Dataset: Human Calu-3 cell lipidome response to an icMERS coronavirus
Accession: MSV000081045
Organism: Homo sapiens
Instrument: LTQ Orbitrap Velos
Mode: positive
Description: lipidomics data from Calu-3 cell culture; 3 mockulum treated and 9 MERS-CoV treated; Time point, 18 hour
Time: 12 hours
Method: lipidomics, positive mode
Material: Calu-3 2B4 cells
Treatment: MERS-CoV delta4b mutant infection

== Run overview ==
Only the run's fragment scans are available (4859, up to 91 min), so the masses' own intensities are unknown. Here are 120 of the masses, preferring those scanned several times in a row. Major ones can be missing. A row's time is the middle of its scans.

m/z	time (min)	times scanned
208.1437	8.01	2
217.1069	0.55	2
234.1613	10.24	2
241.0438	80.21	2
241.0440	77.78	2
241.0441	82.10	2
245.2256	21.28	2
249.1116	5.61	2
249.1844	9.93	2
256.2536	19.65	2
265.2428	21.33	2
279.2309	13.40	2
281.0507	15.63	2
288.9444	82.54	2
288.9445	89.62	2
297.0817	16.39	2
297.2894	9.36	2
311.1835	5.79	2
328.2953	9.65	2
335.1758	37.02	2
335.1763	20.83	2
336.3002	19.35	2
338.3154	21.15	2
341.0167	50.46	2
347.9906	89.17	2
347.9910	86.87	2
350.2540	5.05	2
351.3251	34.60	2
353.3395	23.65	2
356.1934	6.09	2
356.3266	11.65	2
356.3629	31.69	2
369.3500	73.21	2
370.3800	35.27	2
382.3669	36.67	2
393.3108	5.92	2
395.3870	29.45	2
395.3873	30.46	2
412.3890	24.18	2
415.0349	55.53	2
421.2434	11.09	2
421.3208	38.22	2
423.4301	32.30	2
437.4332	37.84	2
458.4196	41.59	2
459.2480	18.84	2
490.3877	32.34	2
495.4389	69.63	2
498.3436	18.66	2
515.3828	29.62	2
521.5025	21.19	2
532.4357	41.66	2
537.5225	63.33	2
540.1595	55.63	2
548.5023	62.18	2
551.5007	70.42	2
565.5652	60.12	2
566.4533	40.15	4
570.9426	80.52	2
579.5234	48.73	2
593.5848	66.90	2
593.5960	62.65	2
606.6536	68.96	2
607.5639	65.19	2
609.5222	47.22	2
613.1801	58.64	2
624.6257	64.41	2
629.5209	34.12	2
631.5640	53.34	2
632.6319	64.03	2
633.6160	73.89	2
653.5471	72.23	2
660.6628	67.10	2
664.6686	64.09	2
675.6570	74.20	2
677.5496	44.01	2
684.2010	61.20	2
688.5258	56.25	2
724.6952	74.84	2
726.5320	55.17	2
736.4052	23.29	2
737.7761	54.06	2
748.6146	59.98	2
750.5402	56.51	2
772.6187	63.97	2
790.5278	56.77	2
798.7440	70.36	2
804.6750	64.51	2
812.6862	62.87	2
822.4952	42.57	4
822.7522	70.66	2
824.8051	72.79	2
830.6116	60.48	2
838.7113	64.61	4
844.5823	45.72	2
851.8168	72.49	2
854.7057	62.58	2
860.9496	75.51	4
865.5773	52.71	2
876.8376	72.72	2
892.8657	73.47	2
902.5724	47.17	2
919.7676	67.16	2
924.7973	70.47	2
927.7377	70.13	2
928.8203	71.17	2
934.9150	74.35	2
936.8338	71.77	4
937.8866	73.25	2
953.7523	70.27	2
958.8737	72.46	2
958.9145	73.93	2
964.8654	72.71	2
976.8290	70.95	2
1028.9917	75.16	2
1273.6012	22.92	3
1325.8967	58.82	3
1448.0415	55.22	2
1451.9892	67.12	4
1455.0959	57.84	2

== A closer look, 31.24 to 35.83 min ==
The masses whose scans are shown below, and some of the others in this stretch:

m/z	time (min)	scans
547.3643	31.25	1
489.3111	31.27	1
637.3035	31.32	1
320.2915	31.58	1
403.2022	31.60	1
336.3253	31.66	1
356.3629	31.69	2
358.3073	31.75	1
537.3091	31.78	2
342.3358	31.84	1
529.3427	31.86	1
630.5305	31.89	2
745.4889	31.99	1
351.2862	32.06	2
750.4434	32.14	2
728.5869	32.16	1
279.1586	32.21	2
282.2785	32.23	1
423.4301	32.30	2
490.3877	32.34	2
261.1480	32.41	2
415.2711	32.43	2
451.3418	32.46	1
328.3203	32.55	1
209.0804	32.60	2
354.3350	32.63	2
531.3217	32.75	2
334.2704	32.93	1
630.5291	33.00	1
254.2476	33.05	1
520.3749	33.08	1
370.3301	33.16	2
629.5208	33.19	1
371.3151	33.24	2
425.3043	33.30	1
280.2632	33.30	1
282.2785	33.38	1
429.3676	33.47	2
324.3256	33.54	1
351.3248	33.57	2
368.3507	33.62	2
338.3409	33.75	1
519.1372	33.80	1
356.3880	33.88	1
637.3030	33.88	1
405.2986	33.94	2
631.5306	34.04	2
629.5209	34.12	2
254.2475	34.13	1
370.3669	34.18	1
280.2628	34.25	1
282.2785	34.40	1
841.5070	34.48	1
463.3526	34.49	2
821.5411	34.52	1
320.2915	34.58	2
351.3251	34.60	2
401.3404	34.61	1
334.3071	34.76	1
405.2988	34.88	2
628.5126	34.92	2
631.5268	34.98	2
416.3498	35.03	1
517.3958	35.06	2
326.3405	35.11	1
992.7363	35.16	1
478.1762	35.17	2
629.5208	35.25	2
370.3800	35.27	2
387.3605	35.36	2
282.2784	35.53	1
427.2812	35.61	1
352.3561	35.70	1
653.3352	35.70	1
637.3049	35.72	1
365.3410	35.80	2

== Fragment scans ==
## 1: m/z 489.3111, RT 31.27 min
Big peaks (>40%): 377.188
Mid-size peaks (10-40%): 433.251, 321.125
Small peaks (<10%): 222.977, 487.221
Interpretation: Likely formula C29H45O4P ([M+H]+, ion C29H46O4P+). Confidence 0.92.
Candidates for C29H45O4P [M+H]+, with the chance of each: bis(2,4-ditert-butylphenyl) methyl phosphate, COP(=O)(Oc1ccc(C(C)(C)C)cc1C(C)(C)C)Oc1ccc(C(C)(C)C)cc1C(C)(C)C, p=0.37; not listed, p=0.63
Fragment ions: 433.251 = C25H38O4P+ loss of C4H8; 377.188 = C21H30O4P+ loss of C8H16; 321.125 = C17H22O4P+ loss of C12H24

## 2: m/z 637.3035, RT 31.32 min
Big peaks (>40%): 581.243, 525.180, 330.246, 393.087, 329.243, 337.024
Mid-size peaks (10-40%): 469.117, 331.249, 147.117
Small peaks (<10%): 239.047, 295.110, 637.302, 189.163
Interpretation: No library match. Formula: undetermined. Losses from the precursor: C4H8 to 581.243. Low-mass fragments fit 147.117 C11H15+.

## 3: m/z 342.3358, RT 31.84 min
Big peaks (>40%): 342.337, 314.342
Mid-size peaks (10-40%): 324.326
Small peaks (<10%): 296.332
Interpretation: Likely formula C21H43NO2 ([M+H]+, ion C21H44NO2+). Confidence 0.89.
Fragment ions: 342.337 = C21H44NO2+ precursor; 324.326 = C21H42NO+ loss of H2O; 314.342 = C20H44NO+ loss of CO

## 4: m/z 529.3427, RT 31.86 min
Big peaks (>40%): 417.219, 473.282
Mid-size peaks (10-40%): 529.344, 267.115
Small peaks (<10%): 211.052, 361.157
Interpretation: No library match. Tentative formulas, best first: C32H50O4P+ 0.41. Losses from the precursor: C4H8 to 473.282.

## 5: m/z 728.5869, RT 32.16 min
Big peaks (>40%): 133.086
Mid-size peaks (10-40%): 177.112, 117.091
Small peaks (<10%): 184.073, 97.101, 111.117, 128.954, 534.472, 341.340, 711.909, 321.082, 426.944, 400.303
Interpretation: [M+NH4]+ of C38H78O11; a weak lead is CCCCCCCCCCCCCCCCCCOCCOCCOCCOCCOCCOCCOCCOCCOCCOCCO or something close to it. Confidence 0.62. Likely class: Organooxygen compounds.
Fragment ions: 117.091 = C6H13O2+; 111.117 = C8H15+; 97.101 = C7H13+

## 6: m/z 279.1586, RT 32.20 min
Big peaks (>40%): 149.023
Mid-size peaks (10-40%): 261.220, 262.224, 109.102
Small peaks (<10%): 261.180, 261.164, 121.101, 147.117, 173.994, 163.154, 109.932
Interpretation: Likely formula C16H22O4 ([M+H]+, ion C16H23O4+). Confidence 0.96. Likely class: Benzene and substituted derivatives.
Candidates for C16H22O4 [M+H]+, with the chance of each: Dibutyl phthalate, CCCCOC(=O)c1ccccc1C(=O)OCCCC, p=0.30; Octyl hydrogen phthalate, CCCCCCCCOC(=O)c1ccccc1C(=O)O, p=0.03; Diisobutyl phthalate, CC(C)COC(=O)c1ccccc1C(=O)OCC(C)C, p=0.03; not listed, p=0.64
Fragment ions: 149.023 = C8H5O3+ loss of C8H18O; 147.117 = C11H15+ loss of C5H8O4; 121.101 = C9H13+ loss of C7H10O4; 109.102 = C8H13+ loss of C8H10O4

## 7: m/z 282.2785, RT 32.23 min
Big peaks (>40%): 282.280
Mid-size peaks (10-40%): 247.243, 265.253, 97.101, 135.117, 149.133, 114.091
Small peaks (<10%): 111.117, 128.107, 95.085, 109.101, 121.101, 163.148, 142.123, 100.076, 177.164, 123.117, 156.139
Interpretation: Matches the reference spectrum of FA 18:1 amide: C18H35NO, ion [M+H]+. The chain is known only by its carbons and double bonds. Belongs to fatty acid amide.
Fragment ions: 282.280 = C18H36NO+ precursor; 265.253 = C18H33O+ loss of NH3; 247.243 = C18H31+ loss of H2O + NH3; 156.139 = C9H18NO+ loss of C9H18; 149.133 = C11H17+; 142.123 = C8H16NO+ loss of C10H20; 135.117 = C10H15+; 128.107 = C7H14NO+ loss of C11H22; 123.117 = C9H15+ loss of C9H21NO; 121.101 = C9H13+; 114.091 = C6H12NO+ loss of C12H24; 111.117 = C8H15+ loss of C10H21NO; 109.101 = C8H13+ loss of C10H23NO; 100.076 = C5H10NO+ loss of C13H26; 97.101 = C7H13+ loss of C11H23NO; 95.085 = C7H11+ loss of C11H25NO

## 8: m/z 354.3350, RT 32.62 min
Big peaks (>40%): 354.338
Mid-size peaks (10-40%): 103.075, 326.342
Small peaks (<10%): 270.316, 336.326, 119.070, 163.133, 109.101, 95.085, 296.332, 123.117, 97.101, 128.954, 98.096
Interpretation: Formula only (level 4): C22H43NO2, [M+H]+.
Fragment ions: 354.338 = C22H44NO2+ precursor; 336.326 = C22H42NO+ loss of H2O; 326.342 = C21H44NO+ loss of CO; 296.332 = C20H42N+ loss of C2H2O2; 270.316 = C18H40N+ loss of C4H4O2; 109.101 = C8H13+; 103.075 = C5H11O2+; 95.085 = C7H11+

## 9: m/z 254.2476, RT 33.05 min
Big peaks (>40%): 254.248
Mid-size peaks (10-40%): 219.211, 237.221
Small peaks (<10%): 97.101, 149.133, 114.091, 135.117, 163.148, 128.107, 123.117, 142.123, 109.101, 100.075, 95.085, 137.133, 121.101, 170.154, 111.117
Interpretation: Likely formula C16H31NO ([M+H]+, ion C16H32NO+). Confidence 0.91. Likely class: Fatty Acyls.
Fragment ions: 254.248 = C16H32NO+ precursor; 237.221 = C16H29O+ loss of NH3; 219.211 = C16H27+ loss of H2O + NH3; 170.154 = C10H20NO+ loss of C6H12; 142.123 = C8H16NO+ loss of C8H16; 137.133 = C10H17+ loss of C6H15NO; 135.117 = C10H15+; 128.107 = C7H14NO+ loss of C9H18; 123.117 = C9H15+ loss of C7H17NO; 121.101 = C9H13+; 114.091 = C6H12NO+ loss of C10H20; 111.117 = C8H15+ loss of C8H17NO; 109.101 = C8H13+ loss of C8H19NO; 100.075 = C5H10NO+ loss of C11H22; 97.101 = C7H13+ loss of C9H19NO; 95.085 = C7H11+ loss of C9H21NO

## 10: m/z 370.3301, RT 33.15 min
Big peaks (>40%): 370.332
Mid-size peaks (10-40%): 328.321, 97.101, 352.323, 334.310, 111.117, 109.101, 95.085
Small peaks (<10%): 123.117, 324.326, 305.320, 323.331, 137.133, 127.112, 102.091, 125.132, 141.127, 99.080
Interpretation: Likely formula C22H43NO3 ([M+H]+, ion C22H44NO3+). Confidence 0.95.
Fragment ions: 370.332 = C22H44NO3+ precursor; 334.310 = C22H40NO+ loss of 2 H2O; 328.321 = C20H42NO2+ loss of C2H2O; 324.326 = C21H42NO+ loss of CH2O2; 141.127 = C9H17O+; 137.133 = C10H17+; 127.112 = C8H15O+; 125.132 = C9H17+; 123.117 = C9H15+; 111.117 = C8H15+; 109.101 = C8H13+; 102.091 = C5H12NO+; 99.080 = C6H11O+; 97.101 = C7H13+; 95.085 = C7H11+

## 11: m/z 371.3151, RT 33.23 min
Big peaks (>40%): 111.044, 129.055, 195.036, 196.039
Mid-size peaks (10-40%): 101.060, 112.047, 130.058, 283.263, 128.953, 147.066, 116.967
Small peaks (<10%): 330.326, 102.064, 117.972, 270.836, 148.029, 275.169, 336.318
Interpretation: Composition C22H43O4+; not identified further. Confidence 0.93.
Fragment ions: 283.263 = C18H35O2+ loss of C4H8O2; 147.066 = C6H11O4+; 129.055 = C6H9O3+; 111.044 = C6H7O2+; 101.060 = C5H9O2+

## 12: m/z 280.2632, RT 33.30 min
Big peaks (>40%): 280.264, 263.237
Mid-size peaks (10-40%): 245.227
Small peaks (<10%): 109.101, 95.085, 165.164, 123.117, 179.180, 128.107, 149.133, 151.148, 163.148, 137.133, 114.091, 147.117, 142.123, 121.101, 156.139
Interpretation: Composition C18H34NO+; not identified further. Confidence 1.00. Likely class: Fatty Acyls.
Fragment ions: 280.264 = C18H34NO+ precursor; 263.237 = C18H31O+ loss of NH3; 245.227 = C18H29+ loss of H2O + NH3; 179.180 = C13H23+ loss of C5H11NO; 165.164 = C12H21+ loss of C6H13NO; 163.148 = C12H19+ loss of C6H15NO; 156.139 = C9H18NO+ loss of C9H16; 151.148 = C11H19+ loss of C7H15NO; 149.133 = C11H17+ loss of C7H17NO; 147.117 = C11H15+; 142.123 = C8H16NO+ loss of C10H18; 137.133 = C10H17+ loss of C8H17NO; 128.107 = C7H14NO+ loss of C11H20; 123.117 = C9H15+ loss of C9H19NO; 121.101 = C9H13+ loss of C9H21NO; 114.091 = C6H12NO+ loss of C12H22; 109.101 = C8H13+ loss of C10H21NO; 95.085 = C7H11+ loss of C11H23NO

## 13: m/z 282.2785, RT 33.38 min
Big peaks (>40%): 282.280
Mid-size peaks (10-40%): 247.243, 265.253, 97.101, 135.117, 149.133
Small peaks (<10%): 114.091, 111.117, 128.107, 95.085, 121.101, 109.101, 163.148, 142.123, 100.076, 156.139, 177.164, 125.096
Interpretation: C18H35NO, seen as [M+H]+: FA 18:1 amide. Belongs to fatty acid amide.
Fragment ions: 282.280 = C18H36NO+ precursor; 265.253 = C18H33O+ loss of NH3; 247.243 = C18H31+ loss of H2O + NH3; 156.139 = C9H18NO+ loss of C9H18; 149.133 = C11H17+; 142.123 = C8H16NO+ loss of C10H20; 135.117 = C10H15+; 128.107 = C7H14NO+ loss of C11H22; 125.096 = C8H13O+ loss of C10H23N; 121.101 = C9H13+; 114.091 = C6H12NO+ loss of C12H24; 111.117 = C8H15+ loss of C10H21NO; 109.101 = C8H13+ loss of C10H23NO; 100.076 = C5H10NO+ loss of C13H26; 97.101 = C7H13+ loss of C11H23NO; 95.085 = C7H11+ loss of C11H25NO

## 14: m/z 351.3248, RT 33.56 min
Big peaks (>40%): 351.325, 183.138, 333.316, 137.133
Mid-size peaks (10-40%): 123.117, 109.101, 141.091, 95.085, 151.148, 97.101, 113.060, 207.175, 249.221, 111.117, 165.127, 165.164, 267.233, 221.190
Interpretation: Composition C23H43O2+; not identified further. Confidence 0.98.
Fragment ions: 351.325 = C23H43O2+ precursor; 333.316 = C23H41O+ loss of H2O; 267.233 = C17H31O2+ loss of C6H12; 249.221 = C17H29O+ loss of C6H14O; 221.190 = C15H25O+ loss of C8H18O; 207.175 = C14H23O+ loss of C9H20O; 183.138 = C11H19O2+ loss of C12H24; 165.164 = C12H21+ loss of C11H22O2; 165.127 = C11H17O+ loss of C12H26O; 151.148 = C11H19+; 141.091 = C8H13O2+; 137.133 = C10H17+; 123.117 = C9H15+; 113.060 = C6H9O2+; 111.117 = C8H15+; 109.101 = C8H13+; 97.101 = C7H13+; 95.085 = C7H11+

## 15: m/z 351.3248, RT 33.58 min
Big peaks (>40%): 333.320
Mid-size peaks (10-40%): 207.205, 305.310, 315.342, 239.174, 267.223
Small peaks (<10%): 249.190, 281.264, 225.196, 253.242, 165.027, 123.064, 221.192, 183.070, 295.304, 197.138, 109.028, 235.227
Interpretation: Composition C23H43O2+; not identified further. This scan alone may not settle the call. Some main peaks are unassigned, so the spectrum may be mixed.

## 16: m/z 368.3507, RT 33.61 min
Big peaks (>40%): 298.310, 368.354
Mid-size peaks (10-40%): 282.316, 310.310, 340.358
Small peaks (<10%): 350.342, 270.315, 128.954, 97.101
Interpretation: Composition C23H46NO2+; not identified further. Confidence 0.99.
Fragment ions: 368.354 = C23H46NO2+ precursor; 350.342 = C23H44NO+ loss of H2O; 340.358 = C22H46NO+ loss of CO; 310.310 = C20H40NO+ loss of C3H6O; 298.310 = C19H40NO+ loss of C4H6O; 282.316 = C19H40N+ loss of C4H6O2; 270.315 = C18H40N+ loss of C5H6O2

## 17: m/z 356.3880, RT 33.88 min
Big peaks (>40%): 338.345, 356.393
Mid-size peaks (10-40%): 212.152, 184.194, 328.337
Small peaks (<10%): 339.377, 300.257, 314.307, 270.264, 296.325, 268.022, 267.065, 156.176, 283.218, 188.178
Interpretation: Tentative composition C23H50NO+. This scan alone may not settle the call. Some main peaks are unassigned, so the spectrum may be mixed.

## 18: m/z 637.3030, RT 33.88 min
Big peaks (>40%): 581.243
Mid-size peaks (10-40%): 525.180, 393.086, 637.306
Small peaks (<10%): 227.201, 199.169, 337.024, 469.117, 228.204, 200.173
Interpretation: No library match. Tentative formulas, best first: C27H50NaO15+ 0.62; C29H49O15+ 0.29. The first would be C27H50O15 as [M+Na]+. Under C27H50NaO15+: peaks explained: 581.243 C23H42NaO15+, 525.180 C19H34NaO15+, 393.086 C11H21O15+, 227.201 C14H27O2+, 199.169 C12H23O2+. Losses from the precursor: C4H8 to 581.243.

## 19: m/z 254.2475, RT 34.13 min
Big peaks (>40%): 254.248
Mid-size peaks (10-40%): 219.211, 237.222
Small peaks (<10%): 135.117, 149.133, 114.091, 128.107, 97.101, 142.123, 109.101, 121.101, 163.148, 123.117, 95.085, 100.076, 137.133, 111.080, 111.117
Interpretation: Likely formula C16H31NO ([M+H]+, ion C16H32NO+). Confidence 0.91. Likely class: Fatty Acyls.
Fragment ions: 254.248 = C16H32NO+ precursor; 237.222 = C16H29O+ loss of NH3; 219.211 = C16H27+ loss of H2O + NH3; 142.123 = C8H16NO+ loss of C8H16; 137.133 = C10H17+ loss of C6H15NO; 135.117 = C10H15+; 128.107 = C7H14NO+ loss of C9H18; 123.117 = C9H15+ loss of C7H17NO; 121.101 = C9H13+; 114.091 = C6H12NO+ loss of C10H20; 111.117 = C8H15+ loss of C8H17NO; 111.080 = C7H11O+ loss of C9H21N; 109.101 = C8H13+ loss of C8H19NO; 100.076 = C5H10NO+ loss of C11H22; 97.101 = C7H13+ loss of C9H19NO; 95.085 = C7H11+ loss of C9H21NO

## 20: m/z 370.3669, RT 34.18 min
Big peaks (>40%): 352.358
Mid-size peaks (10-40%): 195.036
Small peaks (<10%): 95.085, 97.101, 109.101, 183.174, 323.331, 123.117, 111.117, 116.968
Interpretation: Likely formula C23H47NO2 ([M+H]+, ion C23H48NO2+). Confidence 0.94.
Fragment ions: 352.358 = C23H46NO+ loss of H2O; 109.101 = C8H13+; 97.101 = C7H13+; 95.085 = C7H11+

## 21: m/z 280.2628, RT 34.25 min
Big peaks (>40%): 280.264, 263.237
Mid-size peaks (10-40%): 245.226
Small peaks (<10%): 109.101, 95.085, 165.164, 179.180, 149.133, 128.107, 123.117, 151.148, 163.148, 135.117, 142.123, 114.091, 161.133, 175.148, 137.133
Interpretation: Composition C18H34NO+; not identified further. Confidence 1.00. Likely class: Fatty Acyls.
Fragment ions: 280.264 = C18H34NO+ precursor; 263.237 = C18H31O+ loss of NH3; 245.226 = C18H29+ loss of H2O + NH3; 179.180 = C13H23+ loss of C5H11NO; 165.164 = C12H21+ loss of C6H13NO; 163.148 = C12H19+ loss of C6H15NO; 151.148 = C11H19+ loss of C7H15NO; 149.133 = C11H17+ loss of C7H17NO; 142.123 = C8H16NO+ loss of C10H18; 137.133 = C10H17+ loss of C8H17NO; 135.117 = C10H15+ loss of C8H19NO; 128.107 = C7H14NO+ loss of C11H20; 123.117 = C9H15+ loss of C9H19NO; 114.091 = C6H12NO+ loss of C12H22; 109.101 = C8H13+ loss of C10H21NO; 95.085 = C7H11+ loss of C11H23NO

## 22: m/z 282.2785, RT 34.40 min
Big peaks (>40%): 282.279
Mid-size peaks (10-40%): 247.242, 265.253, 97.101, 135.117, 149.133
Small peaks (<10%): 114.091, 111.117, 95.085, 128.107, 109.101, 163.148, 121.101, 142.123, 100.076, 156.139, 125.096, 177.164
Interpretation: [M+H]+ of FA 18:1 amide, C18H35NO; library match, given at the level the spectrum supports. (fatty acid amide).
Fragment ions: 282.279 = C18H36NO+ precursor; 265.253 = C18H33O+ loss of NH3; 247.242 = C18H31+ loss of H2O + NH3; 156.139 = C9H18NO+ loss of C9H18; 149.133 = C11H17+; 142.123 = C8H16NO+ loss of C10H20; 135.117 = C10H15+; 128.107 = C7H14NO+ loss of C11H22; 125.096 = C8H13O+ loss of C10H23N; 121.101 = C9H13+; 114.091 = C6H12NO+ loss of C12H24; 111.117 = C8H15+ loss of C10H21NO; 109.101 = C8H13+ loss of C10H23NO; 100.076 = C5H10NO+ loss of C13H26; 97.101 = C7H13+ loss of C11H23NO; 95.085 = C7H11+ loss of C11H25NO

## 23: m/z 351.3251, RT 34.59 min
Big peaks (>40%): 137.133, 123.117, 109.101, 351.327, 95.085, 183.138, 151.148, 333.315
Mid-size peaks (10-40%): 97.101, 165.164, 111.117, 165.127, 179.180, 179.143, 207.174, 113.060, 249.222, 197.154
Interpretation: Composition C23H43O2+; not identified further. Confidence 0.98.
Fragment ions: 351.327 = C23H43O2+ precursor; 333.315 = C23H41O+ loss of H2O; 249.222 = C17H29O+ loss of C6H14O; 207.174 = C14H23O+ loss of C9H20O; 197.154 = C12H21O2+ loss of C11H22; 183.138 = C11H19O2+ loss of C12H24; 179.180 = C13H23+ loss of C10H20O2; 179.143 = C12H19O+ loss of C11H24O; 165.164 = C12H21+ loss of C11H22O2; 165.127 = C11H17O+ loss of C12H26O; 151.148 = C11H19+; 137.133 = C10H17+; 123.117 = C9H15+; 113.060 = C6H9O2+; 111.117 = C8H15+; 109.101 = C8H13+; 97.101 = C7H13+; 95.085 = C7H11+

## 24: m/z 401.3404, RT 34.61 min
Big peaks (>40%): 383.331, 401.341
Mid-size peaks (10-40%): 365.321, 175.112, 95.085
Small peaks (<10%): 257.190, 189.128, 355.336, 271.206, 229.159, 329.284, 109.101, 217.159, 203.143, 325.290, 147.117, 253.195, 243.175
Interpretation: Composition C27H45O2+; not identified further. Confidence 1.00. Likely class: Steroids and steroid derivatives.
Fragment ions: 401.341 = C27H45O2+ precursor; 383.331 = C27H43O+ loss of H2O; 365.321 = C27H41+ loss of 2 H2O; 355.336 = C26H43+ loss of CH2O2; 329.284 = C23H37O+ loss of C4H8O; 325.290 = C24H37+ loss of C3H8O2; 271.206 = C19H27O+ loss of C8H18O; 257.190 = C18H25O+ loss of C9H20O; 243.175 = C17H23O+ loss of C10H22O; 229.159 = C16H21O+ loss of C11H24O; 217.159 = C15H21O+ loss of C12H24O; 203.143 = C14H19O+ loss of C13H26O; 189.128 = C13H17O+; 175.112 = C12H15O+; 147.117 = C11H15+; 109.101 = C8H13+; 95.085 = C7H11+

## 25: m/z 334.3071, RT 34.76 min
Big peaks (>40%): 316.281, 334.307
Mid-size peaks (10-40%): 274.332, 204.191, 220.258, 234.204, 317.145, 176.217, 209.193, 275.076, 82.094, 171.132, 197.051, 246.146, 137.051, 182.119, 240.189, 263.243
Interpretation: Tentative composition C20H41NNaO+. Another ion of the same compound would help confirm this. Some main peaks are unassigned, so the spectrum may be mixed.

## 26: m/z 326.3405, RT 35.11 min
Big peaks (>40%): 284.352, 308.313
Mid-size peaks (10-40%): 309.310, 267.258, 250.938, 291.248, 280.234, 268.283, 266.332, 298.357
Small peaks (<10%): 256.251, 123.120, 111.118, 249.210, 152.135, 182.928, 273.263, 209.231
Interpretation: Tentative composition C21H44NO+. This scan alone may not settle the call. Some main peaks are unassigned, so the spectrum may be mixed.

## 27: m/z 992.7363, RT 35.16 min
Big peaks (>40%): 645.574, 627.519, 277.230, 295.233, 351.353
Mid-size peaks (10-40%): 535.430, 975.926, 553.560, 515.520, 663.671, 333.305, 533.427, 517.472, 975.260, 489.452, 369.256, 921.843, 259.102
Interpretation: Tentative composition C57H102NO12+.

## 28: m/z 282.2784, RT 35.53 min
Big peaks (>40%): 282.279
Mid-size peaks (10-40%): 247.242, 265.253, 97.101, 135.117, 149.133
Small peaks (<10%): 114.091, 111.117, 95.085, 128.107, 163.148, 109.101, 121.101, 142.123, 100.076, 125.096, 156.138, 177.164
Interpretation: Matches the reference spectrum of FA 18:1 amide: C18H35NO, ion [M+H]+. The chain is known only by its carbons and double bonds. (fatty acid amide).
Fragment ions: 282.279 = C18H36NO+ precursor; 265.253 = C18H33O+ loss of NH3; 247.242 = C18H31+ loss of H2O + NH3; 156.138 = C9H18NO+ loss of C9H18; 149.133 = C11H17+; 142.123 = C8H16NO+ loss of C10H20; 135.117 = C10H15+; 128.107 = C7H14NO+ loss of C11H22; 125.096 = C8H13O+ loss of C10H23N; 121.101 = C9H13+; 114.091 = C6H12NO+ loss of C12H24; 111.117 = C8H15+ loss of C10H21NO; 109.101 = C8H13+ loss of C10H23NO; 100.076 = C5H10NO+ loss of C13H26; 97.101 = C7H13+ loss of C11H23NO; 95.085 = C7H11+ loss of C11H25NO

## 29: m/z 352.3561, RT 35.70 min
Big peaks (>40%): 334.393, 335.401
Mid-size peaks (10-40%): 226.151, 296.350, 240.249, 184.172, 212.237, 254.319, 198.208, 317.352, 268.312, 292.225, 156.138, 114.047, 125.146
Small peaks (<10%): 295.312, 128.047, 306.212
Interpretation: Tentative composition C23H46NO+. This scan alone may not settle the call.

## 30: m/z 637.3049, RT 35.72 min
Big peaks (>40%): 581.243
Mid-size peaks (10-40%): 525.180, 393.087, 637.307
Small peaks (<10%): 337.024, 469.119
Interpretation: Tentative composition C33H51O8P2+. This scan alone may not settle the call. Confidence 0.60.
Candidates for C33H50O8P2 [M+H]+, with the chance of each: CC(C)(C)c1ccc(OP2(=O)OCC3(CO2)COP(=O)(Oc2ccc(C(C)(C)C)cc2C(C)(C)C)OC3)c(C(C)(C)C)c1, p=0.34; not listed, p=0.66
Fragment ions: 637.307 = C33H51O8P2+ precursor; 581.243 = C29H43O8P2+ loss of C4H8; 525.180 = C25H35O8P2+ loss of C8H16; 469.119 = C21H27O8P2+ loss of C12H24; 393.087 = C15H23O8P2+; 337.024 = C11H15O8P2+

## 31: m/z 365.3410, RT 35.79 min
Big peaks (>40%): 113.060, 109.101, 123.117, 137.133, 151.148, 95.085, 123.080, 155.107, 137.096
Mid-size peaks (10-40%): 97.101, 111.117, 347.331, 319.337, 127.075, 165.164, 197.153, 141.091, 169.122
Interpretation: Composition C24H45O2+; not identified further. Confidence 0.96.
Fragment ions: 347.331 = C24H43O+ loss of H2O; 319.337 = C23H43+ loss of CH2O2; 197.153 = C12H21O2+ loss of C12H24; 169.122 = C10H17O2+ loss of C14H28; 165.164 = C12H21+; 155.107 = C9H15O2+; 151.148 = C11H19+; 141.091 = C8H13O2+; 137.133 = C10H17+; 137.096 = C9H13O+; 127.075 = C7H11O2+; 123.117 = C9H15+; 123.080 = C8H11O+; 113.060 = C6H9O2+; 111.117 = C8H15+; 109.101 = C8H13+; 97.101 = C7H13+; 95.085 = C7H11+

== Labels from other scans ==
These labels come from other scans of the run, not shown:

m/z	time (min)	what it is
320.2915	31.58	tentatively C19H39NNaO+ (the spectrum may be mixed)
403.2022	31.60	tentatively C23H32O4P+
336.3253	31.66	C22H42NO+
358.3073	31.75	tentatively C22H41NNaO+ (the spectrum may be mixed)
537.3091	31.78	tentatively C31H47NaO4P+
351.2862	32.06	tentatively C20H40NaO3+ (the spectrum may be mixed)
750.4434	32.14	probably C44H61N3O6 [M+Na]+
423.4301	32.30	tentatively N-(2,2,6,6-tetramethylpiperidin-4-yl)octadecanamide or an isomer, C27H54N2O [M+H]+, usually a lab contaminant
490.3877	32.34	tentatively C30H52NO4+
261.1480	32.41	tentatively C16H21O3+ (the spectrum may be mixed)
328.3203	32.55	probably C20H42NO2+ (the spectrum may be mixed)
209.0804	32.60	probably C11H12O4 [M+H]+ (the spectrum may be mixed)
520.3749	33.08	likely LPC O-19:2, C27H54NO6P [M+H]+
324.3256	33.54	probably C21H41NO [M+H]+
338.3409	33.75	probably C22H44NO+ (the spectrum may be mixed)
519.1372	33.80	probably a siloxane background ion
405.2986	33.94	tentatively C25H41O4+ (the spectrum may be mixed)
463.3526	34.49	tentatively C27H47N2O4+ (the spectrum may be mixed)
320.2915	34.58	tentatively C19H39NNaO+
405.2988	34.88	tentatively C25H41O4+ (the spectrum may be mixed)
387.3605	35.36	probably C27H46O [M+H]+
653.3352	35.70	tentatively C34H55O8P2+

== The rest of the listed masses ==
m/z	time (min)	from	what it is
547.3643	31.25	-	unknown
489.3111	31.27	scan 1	probably C29H45O4P [M+H]+
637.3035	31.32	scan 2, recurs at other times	unknown (perhaps background, or a peak's tail)
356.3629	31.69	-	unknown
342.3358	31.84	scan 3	probably C21H43NO2 [M+H]+
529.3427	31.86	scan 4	unknown
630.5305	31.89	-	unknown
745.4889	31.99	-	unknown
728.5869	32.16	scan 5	tentatively CCCCCCCCCCCCCCCCCCOCCOCCOCCOCCOCCOCCOCCOCCOCCOCCO or an isomer, C38H78O11 [M+NH4]+, usually a lab contaminant
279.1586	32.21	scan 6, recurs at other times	probably C16H22O4 [M+H]+ (perhaps background, or a peak's tail)
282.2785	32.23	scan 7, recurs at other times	putatively FA 18:1 amide, C18H35NO [M+H]+, usually a lab contaminant (perhaps background, or a peak's tail)
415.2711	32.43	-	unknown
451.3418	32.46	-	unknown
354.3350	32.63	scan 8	probably C22H43NO2 [M+H]+
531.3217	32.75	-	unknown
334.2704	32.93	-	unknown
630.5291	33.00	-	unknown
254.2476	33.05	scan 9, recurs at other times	probably C16H31NO [M+H]+ (perhaps background, or a peak's tail)
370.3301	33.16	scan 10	probably C22H43NO3 [M+H]+
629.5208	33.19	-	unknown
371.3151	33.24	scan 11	C22H43O4+
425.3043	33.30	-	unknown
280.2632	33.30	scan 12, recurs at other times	C18H34NO+ (perhaps background, or a peak's tail)
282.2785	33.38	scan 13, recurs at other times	putatively FA 18:1 amide, C18H35NO [M+H]+, usually a lab contaminant (perhaps background, or a peak's tail)
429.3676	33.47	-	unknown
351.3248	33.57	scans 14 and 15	C23H43O2+
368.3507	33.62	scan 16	C23H46NO2+
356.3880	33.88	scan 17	tentatively C23H50NO+ (the spectrum may be mixed)
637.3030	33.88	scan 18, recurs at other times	unknown (perhaps background, or a peak's tail)
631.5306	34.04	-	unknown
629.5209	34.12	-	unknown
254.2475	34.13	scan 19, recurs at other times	probably C16H31NO [M+H]+ (perhaps background, or a peak's tail)
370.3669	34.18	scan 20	probably C23H47NO2 [M+H]+
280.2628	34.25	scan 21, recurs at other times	C18H34NO+ (perhaps background, or a peak's tail)
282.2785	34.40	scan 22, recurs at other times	putatively FA 18:1 amide, C18H35NO [M+H]+, usually a lab contaminant (perhaps background, or a peak's tail)
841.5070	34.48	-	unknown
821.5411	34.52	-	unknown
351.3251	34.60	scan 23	C23H43O2+
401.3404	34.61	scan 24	C27H45O2+
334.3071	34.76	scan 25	tentatively C20H41NNaO+ (the spectrum may be mixed)
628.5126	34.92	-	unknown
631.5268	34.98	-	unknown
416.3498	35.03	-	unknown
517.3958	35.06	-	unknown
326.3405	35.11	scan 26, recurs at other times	tentatively C21H44NO+ (the spectrum may be mixed) (perhaps background, or a peak's tail)
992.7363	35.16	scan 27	tentatively C57H102NO12+
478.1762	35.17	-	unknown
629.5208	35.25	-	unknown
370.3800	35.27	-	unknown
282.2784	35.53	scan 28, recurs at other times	putatively FA 18:1 amide, C18H35NO [M+H]+, usually a lab contaminant (perhaps background, or a peak's tail)
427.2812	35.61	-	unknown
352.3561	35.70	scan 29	tentatively C23H46NO+
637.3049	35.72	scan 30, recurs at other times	tentatively C33H51O8P2+ (perhaps background, or a peak's tail)
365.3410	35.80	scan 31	C24H45O2+